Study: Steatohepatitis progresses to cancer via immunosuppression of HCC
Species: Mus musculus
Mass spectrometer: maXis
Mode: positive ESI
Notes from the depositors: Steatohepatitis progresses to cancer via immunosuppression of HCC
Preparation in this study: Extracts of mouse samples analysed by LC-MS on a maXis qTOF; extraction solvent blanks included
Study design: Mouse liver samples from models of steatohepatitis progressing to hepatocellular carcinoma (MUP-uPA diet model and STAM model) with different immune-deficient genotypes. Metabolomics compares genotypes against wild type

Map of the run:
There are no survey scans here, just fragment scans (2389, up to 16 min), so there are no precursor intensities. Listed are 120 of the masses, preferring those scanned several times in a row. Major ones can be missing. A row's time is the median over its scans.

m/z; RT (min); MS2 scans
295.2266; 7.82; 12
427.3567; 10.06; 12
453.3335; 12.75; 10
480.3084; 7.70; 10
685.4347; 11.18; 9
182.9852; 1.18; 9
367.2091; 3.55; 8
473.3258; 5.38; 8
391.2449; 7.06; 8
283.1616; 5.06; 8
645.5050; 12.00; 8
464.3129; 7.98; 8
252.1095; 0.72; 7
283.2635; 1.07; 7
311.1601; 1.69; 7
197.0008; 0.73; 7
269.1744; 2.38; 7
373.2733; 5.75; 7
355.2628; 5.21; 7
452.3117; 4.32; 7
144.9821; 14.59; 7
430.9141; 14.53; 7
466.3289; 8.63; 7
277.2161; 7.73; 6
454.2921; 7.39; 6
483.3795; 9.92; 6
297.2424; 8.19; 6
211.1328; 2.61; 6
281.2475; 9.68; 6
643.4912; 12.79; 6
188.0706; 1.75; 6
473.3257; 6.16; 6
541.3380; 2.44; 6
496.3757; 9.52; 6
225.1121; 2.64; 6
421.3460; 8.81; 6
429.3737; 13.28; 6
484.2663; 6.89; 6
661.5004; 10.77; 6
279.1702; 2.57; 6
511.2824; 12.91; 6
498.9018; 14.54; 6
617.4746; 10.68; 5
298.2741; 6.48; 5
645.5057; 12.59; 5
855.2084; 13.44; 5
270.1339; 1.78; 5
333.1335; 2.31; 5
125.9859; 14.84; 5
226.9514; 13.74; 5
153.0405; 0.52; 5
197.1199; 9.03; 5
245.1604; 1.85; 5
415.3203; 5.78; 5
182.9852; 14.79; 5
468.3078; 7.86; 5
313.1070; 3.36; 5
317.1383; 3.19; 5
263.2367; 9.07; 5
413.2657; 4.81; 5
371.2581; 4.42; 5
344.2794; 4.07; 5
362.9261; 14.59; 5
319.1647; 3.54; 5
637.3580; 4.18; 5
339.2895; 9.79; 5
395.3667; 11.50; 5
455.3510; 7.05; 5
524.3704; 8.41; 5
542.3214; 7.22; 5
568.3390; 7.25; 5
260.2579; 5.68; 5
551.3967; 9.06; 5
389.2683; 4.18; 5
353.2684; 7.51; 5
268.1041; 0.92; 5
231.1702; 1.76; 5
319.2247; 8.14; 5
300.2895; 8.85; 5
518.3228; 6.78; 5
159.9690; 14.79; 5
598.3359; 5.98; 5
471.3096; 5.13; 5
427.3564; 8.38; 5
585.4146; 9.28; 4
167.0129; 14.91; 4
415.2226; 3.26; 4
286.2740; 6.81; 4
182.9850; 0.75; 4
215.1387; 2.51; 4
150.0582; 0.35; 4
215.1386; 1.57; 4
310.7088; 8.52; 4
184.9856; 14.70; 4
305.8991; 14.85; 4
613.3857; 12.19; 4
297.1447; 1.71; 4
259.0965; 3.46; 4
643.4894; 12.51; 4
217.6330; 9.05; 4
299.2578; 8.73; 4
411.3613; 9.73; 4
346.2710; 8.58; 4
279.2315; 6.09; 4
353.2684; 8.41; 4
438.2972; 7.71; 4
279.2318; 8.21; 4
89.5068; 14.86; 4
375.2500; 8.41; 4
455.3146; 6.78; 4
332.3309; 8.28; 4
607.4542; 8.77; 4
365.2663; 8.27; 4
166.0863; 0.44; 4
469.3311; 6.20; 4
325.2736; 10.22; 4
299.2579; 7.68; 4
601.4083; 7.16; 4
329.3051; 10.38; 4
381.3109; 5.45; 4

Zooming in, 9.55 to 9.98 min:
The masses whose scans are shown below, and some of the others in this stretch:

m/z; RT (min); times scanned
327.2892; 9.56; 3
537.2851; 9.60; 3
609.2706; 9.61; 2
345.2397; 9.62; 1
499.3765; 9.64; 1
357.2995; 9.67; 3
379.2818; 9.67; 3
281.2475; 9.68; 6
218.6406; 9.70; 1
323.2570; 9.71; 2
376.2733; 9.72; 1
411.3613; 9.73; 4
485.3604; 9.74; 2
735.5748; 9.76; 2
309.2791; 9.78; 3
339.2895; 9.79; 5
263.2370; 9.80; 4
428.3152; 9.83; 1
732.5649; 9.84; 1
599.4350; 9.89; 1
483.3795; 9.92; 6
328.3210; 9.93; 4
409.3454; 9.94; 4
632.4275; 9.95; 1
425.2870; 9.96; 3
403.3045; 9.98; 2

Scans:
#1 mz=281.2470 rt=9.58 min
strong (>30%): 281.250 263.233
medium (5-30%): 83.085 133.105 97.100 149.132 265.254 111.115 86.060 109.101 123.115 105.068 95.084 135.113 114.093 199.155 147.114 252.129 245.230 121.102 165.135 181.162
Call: Composition C18H33O2+; not identified further.

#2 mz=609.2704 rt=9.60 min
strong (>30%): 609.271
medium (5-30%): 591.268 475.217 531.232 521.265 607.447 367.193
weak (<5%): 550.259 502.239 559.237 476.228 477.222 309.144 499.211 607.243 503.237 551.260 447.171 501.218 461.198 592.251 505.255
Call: Tentative composition C35H37N4O6+. This scan alone may not settle the call. Estimated probability 0.81.
Peak assignments:
- 309.144: C15H21N2O5+
- 475.217: C30H27N4O2+
- 502.239: C34H32NO3+
- 531.232: C34H31N2O4+ (loss of CH6N2O2)
- 551.260: C33H35N4O4+ (loss of C2H2O2)
- 559.237: C34H31N4O4+
- 609.271: C35H37N4O6+ (precursor)

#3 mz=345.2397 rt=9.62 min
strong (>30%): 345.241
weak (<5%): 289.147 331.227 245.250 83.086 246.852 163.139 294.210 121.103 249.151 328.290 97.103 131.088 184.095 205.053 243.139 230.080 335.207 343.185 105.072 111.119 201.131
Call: Composition C20H34NaO3+; not identified further. Another ion of the same compound would help confirm this.

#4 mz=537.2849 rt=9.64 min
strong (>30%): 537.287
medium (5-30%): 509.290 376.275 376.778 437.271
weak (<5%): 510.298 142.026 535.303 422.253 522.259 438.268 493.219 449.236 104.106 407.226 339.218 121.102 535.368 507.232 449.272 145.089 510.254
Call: C33H37N4O3+; most likely C33H36N4O3 as [M+H]+. No structure assigned. Estimated probability 0.76. Class: Tetrapyrroles and derivatives. This scan alone may not settle the call.
Peak assignments:
- 104.106: C5H14NO+
- 121.102: C9H13+
- 142.026: C4H4N3O3+
- 339.218: C20H27N4O+
- 407.226: C27H27N4+
- 437.271: C29H33N4+
- 449.236: C29H29N4O+ (loss of C4H8O2)
- 449.272: C30H33N4+ (loss of C3H4O3)
- 493.219: C30H29N4O3+ (loss of C3H8)
- 509.290: C32H37N4O2+ (loss of CO)
- 537.287: C33H37N4O3+ (precursor)

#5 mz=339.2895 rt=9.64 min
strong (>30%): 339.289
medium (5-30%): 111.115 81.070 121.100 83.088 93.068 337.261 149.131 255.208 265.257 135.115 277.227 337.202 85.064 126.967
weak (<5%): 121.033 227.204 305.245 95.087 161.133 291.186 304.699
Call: Tentative composition C21H39O3+.

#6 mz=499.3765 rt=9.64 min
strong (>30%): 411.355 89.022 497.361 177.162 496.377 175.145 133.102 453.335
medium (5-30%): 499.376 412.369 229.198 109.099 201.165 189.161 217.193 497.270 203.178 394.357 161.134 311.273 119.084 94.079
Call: Composition C32H51O4+; not identified further. This scan alone may not settle the call.

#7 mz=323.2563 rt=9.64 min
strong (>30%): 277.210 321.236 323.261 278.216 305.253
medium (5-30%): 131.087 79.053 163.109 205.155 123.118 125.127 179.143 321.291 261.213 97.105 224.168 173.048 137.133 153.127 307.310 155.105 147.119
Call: Composition C20H35O3+; not identified further. This scan alone may not settle the call. Some main peaks are unassigned, so the spectrum may be mixed.

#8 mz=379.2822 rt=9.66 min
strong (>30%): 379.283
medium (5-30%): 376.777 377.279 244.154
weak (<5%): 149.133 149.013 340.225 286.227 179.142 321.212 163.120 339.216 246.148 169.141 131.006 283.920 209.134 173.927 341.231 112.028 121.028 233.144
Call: Tentative composition C21H40NaO4+. Another ion of the same compound would help confirm this.

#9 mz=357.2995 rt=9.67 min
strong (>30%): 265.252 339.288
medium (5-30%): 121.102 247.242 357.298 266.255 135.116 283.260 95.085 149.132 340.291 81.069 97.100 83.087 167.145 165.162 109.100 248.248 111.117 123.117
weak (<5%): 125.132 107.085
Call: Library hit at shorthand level: MG 18:1 | C21H40O4 | [M+H]+. (monoacylglycerol).
Peak assignments:
- 81.069: C6H9+
- 83.087: C6H11+
- 95.085: C7H11+
- 97.100: C7H13+
- 107.085: C8H11+
- 109.100: C8H13+
- 111.117: C8H15+
- 121.102: C9H13+
- 123.117: C9H15+
- 125.132: C9H17+
- 135.116: C10H15+
- 149.132: C11H17+
- 247.242: C18H31+
- 265.252: C18H33O+ (loss of C3H8O3)
- 283.260: C18H35O2+ (loss of C3H6O2)
- 339.288: C21H39O3+ (loss of H2O)
- 357.298: C21H41O4+ (precursor)

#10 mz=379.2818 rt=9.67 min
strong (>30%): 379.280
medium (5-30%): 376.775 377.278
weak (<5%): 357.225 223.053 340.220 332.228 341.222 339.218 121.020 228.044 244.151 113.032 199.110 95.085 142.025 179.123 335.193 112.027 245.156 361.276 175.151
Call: Elutes with scan 9, and together they fit one molecule, C21H40O4, as [M+H]+ there and [M+Na]+ here. So this ion is probably C21H40NaO4+.

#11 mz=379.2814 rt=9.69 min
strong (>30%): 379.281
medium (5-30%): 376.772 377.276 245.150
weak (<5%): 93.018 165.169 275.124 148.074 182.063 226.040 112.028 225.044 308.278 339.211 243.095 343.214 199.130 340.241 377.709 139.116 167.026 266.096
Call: Comes out with scan 9, and together they fit one molecule, C21H40O4, as [M+H]+ there and [M+Na]+ here. The ion is then C21H40NaO4+.

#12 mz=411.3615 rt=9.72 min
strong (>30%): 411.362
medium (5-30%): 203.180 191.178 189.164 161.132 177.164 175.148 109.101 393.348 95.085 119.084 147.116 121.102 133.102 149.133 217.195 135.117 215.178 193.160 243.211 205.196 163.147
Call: Composition C29H47O+; not identified further. This scan alone may not settle the call. Estimated probability 0.95.
Peak assignments:
- 95.085: C7H11+
- 109.101: C8H13+
- 119.084: C9H11+
- 121.102: C9H13+
- 133.102: C10H13+
- 135.117: C10H15+
- 147.116: C11H15+
- 149.133: C11H17+
- 161.132: C12H17+
- 163.147: C12H19+
- 175.148: C13H19+
- 177.164: C13H21+
- 189.164: C14H21+
- 191.178: C14H23+
- 193.160: C13H21O+
- 203.180: C15H23+
- 205.196: C15H25+
- 215.178: C16H23+
- 217.195: C16H25+
- 243.211: C18H27+
- 393.348: C29H45+ (loss of H2O)
- 411.362: C29H47O+ (precursor)
Structure candidates, most likely first:
- CC1(C)CCC2=C(C1)C1CCC3C4(C)CCC(=O)C(C)(C)C4CCC3(C)C1(C)CC2 as [M+H]+, p=0.16
- 29-Nor-20-oxolupeol, CC(=O)C1CCC2(C)CCC3(C)C(CCC4C5(C)CCC(O)C(C)(C)C5CCC43C)C12 as [M+H-H2O]+, p=0.04
- CC(C)=CCCC(C)=C1CCC2(C)C1CCC1C3(C)CCC4OC4(C)C3CCC12C as [M+H]+, p=0.03
- not listed, p=0.77

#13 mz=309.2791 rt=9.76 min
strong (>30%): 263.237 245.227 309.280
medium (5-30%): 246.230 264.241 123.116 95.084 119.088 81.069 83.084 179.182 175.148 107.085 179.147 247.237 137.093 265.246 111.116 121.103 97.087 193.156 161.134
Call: Probably FA 18:2 ethyl ester, C20H36O2, as [M+H]+. Estimated probability 0.75.
Peak assignments:
- 81.069: C6H9+
- 83.084: C6H11+
- 95.084: C7H11+
- 107.085: C8H11+
- 111.116: C8H15+
- 121.103: C9H13+
- 123.116: C9H15+
- 245.227: C18H29+
- 263.237: C18H31O+ (loss of C2H6O)
- 309.280: C20H37O2+ (precursor)

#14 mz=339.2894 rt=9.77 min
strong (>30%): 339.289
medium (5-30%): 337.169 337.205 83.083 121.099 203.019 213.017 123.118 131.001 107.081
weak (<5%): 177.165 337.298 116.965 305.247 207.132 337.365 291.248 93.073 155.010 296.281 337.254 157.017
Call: Tentative composition C21H39O3+. This scan alone may not settle the call.

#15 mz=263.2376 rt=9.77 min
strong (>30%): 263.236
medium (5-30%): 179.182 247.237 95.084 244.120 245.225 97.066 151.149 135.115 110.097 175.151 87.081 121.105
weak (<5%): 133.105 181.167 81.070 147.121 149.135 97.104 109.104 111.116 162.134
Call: Composition C18H31O+; not identified further. May be an in-source fragment.

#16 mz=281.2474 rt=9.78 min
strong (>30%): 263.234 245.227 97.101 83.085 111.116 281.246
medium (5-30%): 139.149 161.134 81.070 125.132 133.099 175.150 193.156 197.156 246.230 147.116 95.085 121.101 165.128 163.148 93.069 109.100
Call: C18H33O2+; most likely C18H32O2 as [M+H]+. No structure assigned. Estimated probability 0.81. Class: Fatty Acyls.
Peak assignments:
- 81.070: C6H9+
- 83.085: C6H11+
- 93.069: C7H9+
- 95.085: C7H11+
- 97.101: C7H13+
- 109.100: C8H13+
- 111.116: C8H15+
- 121.101: C9H13+
- 125.132: C9H17+
- 139.149: C10H19+
- 147.116: C11H15+
- 163.148: C12H19+
- 165.128: C11H17O+
- 193.156: C13H21O+ (loss of C5H12O)
- 245.227: C18H29+ (loss of 2 H2O)
- 263.234: C18H31O+ (loss of H2O)
- 281.246: C18H33O2+ (precursor)

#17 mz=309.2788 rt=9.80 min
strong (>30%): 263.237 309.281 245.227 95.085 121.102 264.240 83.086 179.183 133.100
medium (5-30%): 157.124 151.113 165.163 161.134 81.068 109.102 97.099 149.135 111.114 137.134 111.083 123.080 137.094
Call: A weak lead: FA 18:2 ethyl ester, C20H36O2, [M+H]+. This scan alone may not settle the call. Estimated probability 0.54.
Peak assignments:
- 83.086: C6H11+
- 95.085: C7H11+
- 97.099: C7H13+
- 109.102: C8H13+
- 121.102: C9H13+
- 123.080: C8H11O+
- 133.100: C10H13+
- 151.113: C10H15O+
- 157.124: C9H17O2+
- 165.163: C12H21+
- 245.227: C18H29+
- 263.237: C18H31O+ (loss of C2H6O)
- 309.281: C20H37O2+ (precursor)

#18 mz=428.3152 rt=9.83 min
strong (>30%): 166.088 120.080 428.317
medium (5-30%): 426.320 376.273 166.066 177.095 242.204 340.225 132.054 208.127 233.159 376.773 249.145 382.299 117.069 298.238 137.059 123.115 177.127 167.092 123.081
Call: Tentative composition C27H42NO3+.

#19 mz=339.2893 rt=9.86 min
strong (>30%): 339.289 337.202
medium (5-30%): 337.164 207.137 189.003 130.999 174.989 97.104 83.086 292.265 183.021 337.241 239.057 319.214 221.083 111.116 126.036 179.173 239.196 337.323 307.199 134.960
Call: By mass alone: 111.116 C8H15+, 83.086 C6H11+.

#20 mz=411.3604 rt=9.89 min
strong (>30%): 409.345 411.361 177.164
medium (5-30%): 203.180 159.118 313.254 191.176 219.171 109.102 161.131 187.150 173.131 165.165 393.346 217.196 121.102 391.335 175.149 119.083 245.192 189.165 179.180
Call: C29H47O+; most likely C29H46O as [M+H]+. No structure assigned. Estimated probability 0.75.
Peak assignments:
- 109.102: C8H13+
- 121.102: C9H13+
- 159.118: C12H15+
- 161.131: C12H17+
- 165.165: C12H21+
- 173.131: C13H17+
- 175.149: C13H19+
- 177.164: C13H21+
- 179.180: C13H23+
- 189.165: C14H21+
- 203.180: C15H23+
- 217.196: C16H25+
- 245.192: C17H25O+
- 313.254: C22H33O+ (loss of C7H14)
- 411.361: C29H47O+ (precursor)
Structure candidates for C29H46O [M+H]+, most likely first:
- CC1(C)CCC2=C(C1)C1CCC3C4(C)CCC(=O)C(C)(C)C4CCC3(C)C1(C)CC2, p=0.22
- C=C(C)C1CCC2(C)CCC3(C)C(CCC4C5(C)CC(=O)C(C)(C)C5CCC43C)C12, p=0.05
- not listed, p=0.73

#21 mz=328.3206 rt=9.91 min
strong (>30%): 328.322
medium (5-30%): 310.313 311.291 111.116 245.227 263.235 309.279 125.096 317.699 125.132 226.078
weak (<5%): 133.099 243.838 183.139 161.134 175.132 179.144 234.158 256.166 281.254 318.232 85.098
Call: Composition C20H42NO2+; not identified further.

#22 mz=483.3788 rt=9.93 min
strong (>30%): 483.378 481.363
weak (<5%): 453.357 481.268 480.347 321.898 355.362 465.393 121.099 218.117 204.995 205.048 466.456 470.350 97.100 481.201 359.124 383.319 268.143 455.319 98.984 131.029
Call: Tentative composition C30H52NaO3+. This scan alone may not settle the call.

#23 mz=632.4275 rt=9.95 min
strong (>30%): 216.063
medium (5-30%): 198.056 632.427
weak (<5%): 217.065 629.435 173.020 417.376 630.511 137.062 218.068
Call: Tentative formulas, best first: C33H63NO8P+ 0.20.

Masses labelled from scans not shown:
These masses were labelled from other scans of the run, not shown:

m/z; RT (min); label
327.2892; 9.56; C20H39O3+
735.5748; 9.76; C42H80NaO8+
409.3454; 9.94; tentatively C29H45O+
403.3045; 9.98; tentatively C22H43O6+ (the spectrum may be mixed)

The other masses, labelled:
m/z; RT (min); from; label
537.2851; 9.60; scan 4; probably C33H36N4O3 [M+H]+
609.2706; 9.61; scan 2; tentatively C35H37N4O6+
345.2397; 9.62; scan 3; probably C20H34NaO3+
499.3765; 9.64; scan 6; probably C32H51O4+
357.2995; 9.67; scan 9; putatively MG 18:1, C21H40O4 [M+H]+
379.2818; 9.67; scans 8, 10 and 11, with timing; probably [M+Na]+ of the molecule that gives 357.2995 (putatively MG 18:1)
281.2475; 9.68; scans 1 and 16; probably C18H32O2 [M+H]+
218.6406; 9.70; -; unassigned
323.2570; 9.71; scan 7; probably C20H35O3+ (the spectrum may be mixed)
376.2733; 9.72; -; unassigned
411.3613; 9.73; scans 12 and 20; probably C29H46O [M+H]+
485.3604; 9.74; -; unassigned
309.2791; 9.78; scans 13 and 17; likely FA 18:2 ethyl ester, C20H36O2 [M+H]+
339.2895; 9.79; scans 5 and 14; tentatively C21H39O3+
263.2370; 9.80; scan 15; probably C18H31O+
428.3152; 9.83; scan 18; tentatively C27H42NO3+
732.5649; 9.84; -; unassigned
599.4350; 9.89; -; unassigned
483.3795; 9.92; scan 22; tentatively C30H52NaO3+
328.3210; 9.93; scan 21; probably C20H42NO2+
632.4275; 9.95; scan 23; unassigned
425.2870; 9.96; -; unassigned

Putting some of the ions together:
- At 9.67 min, 2 masses probably come from one molecule, putatively MG 18:1 (C21H40O4): 357.2995 [M+H]+ and 379.2818 [M+Na]+.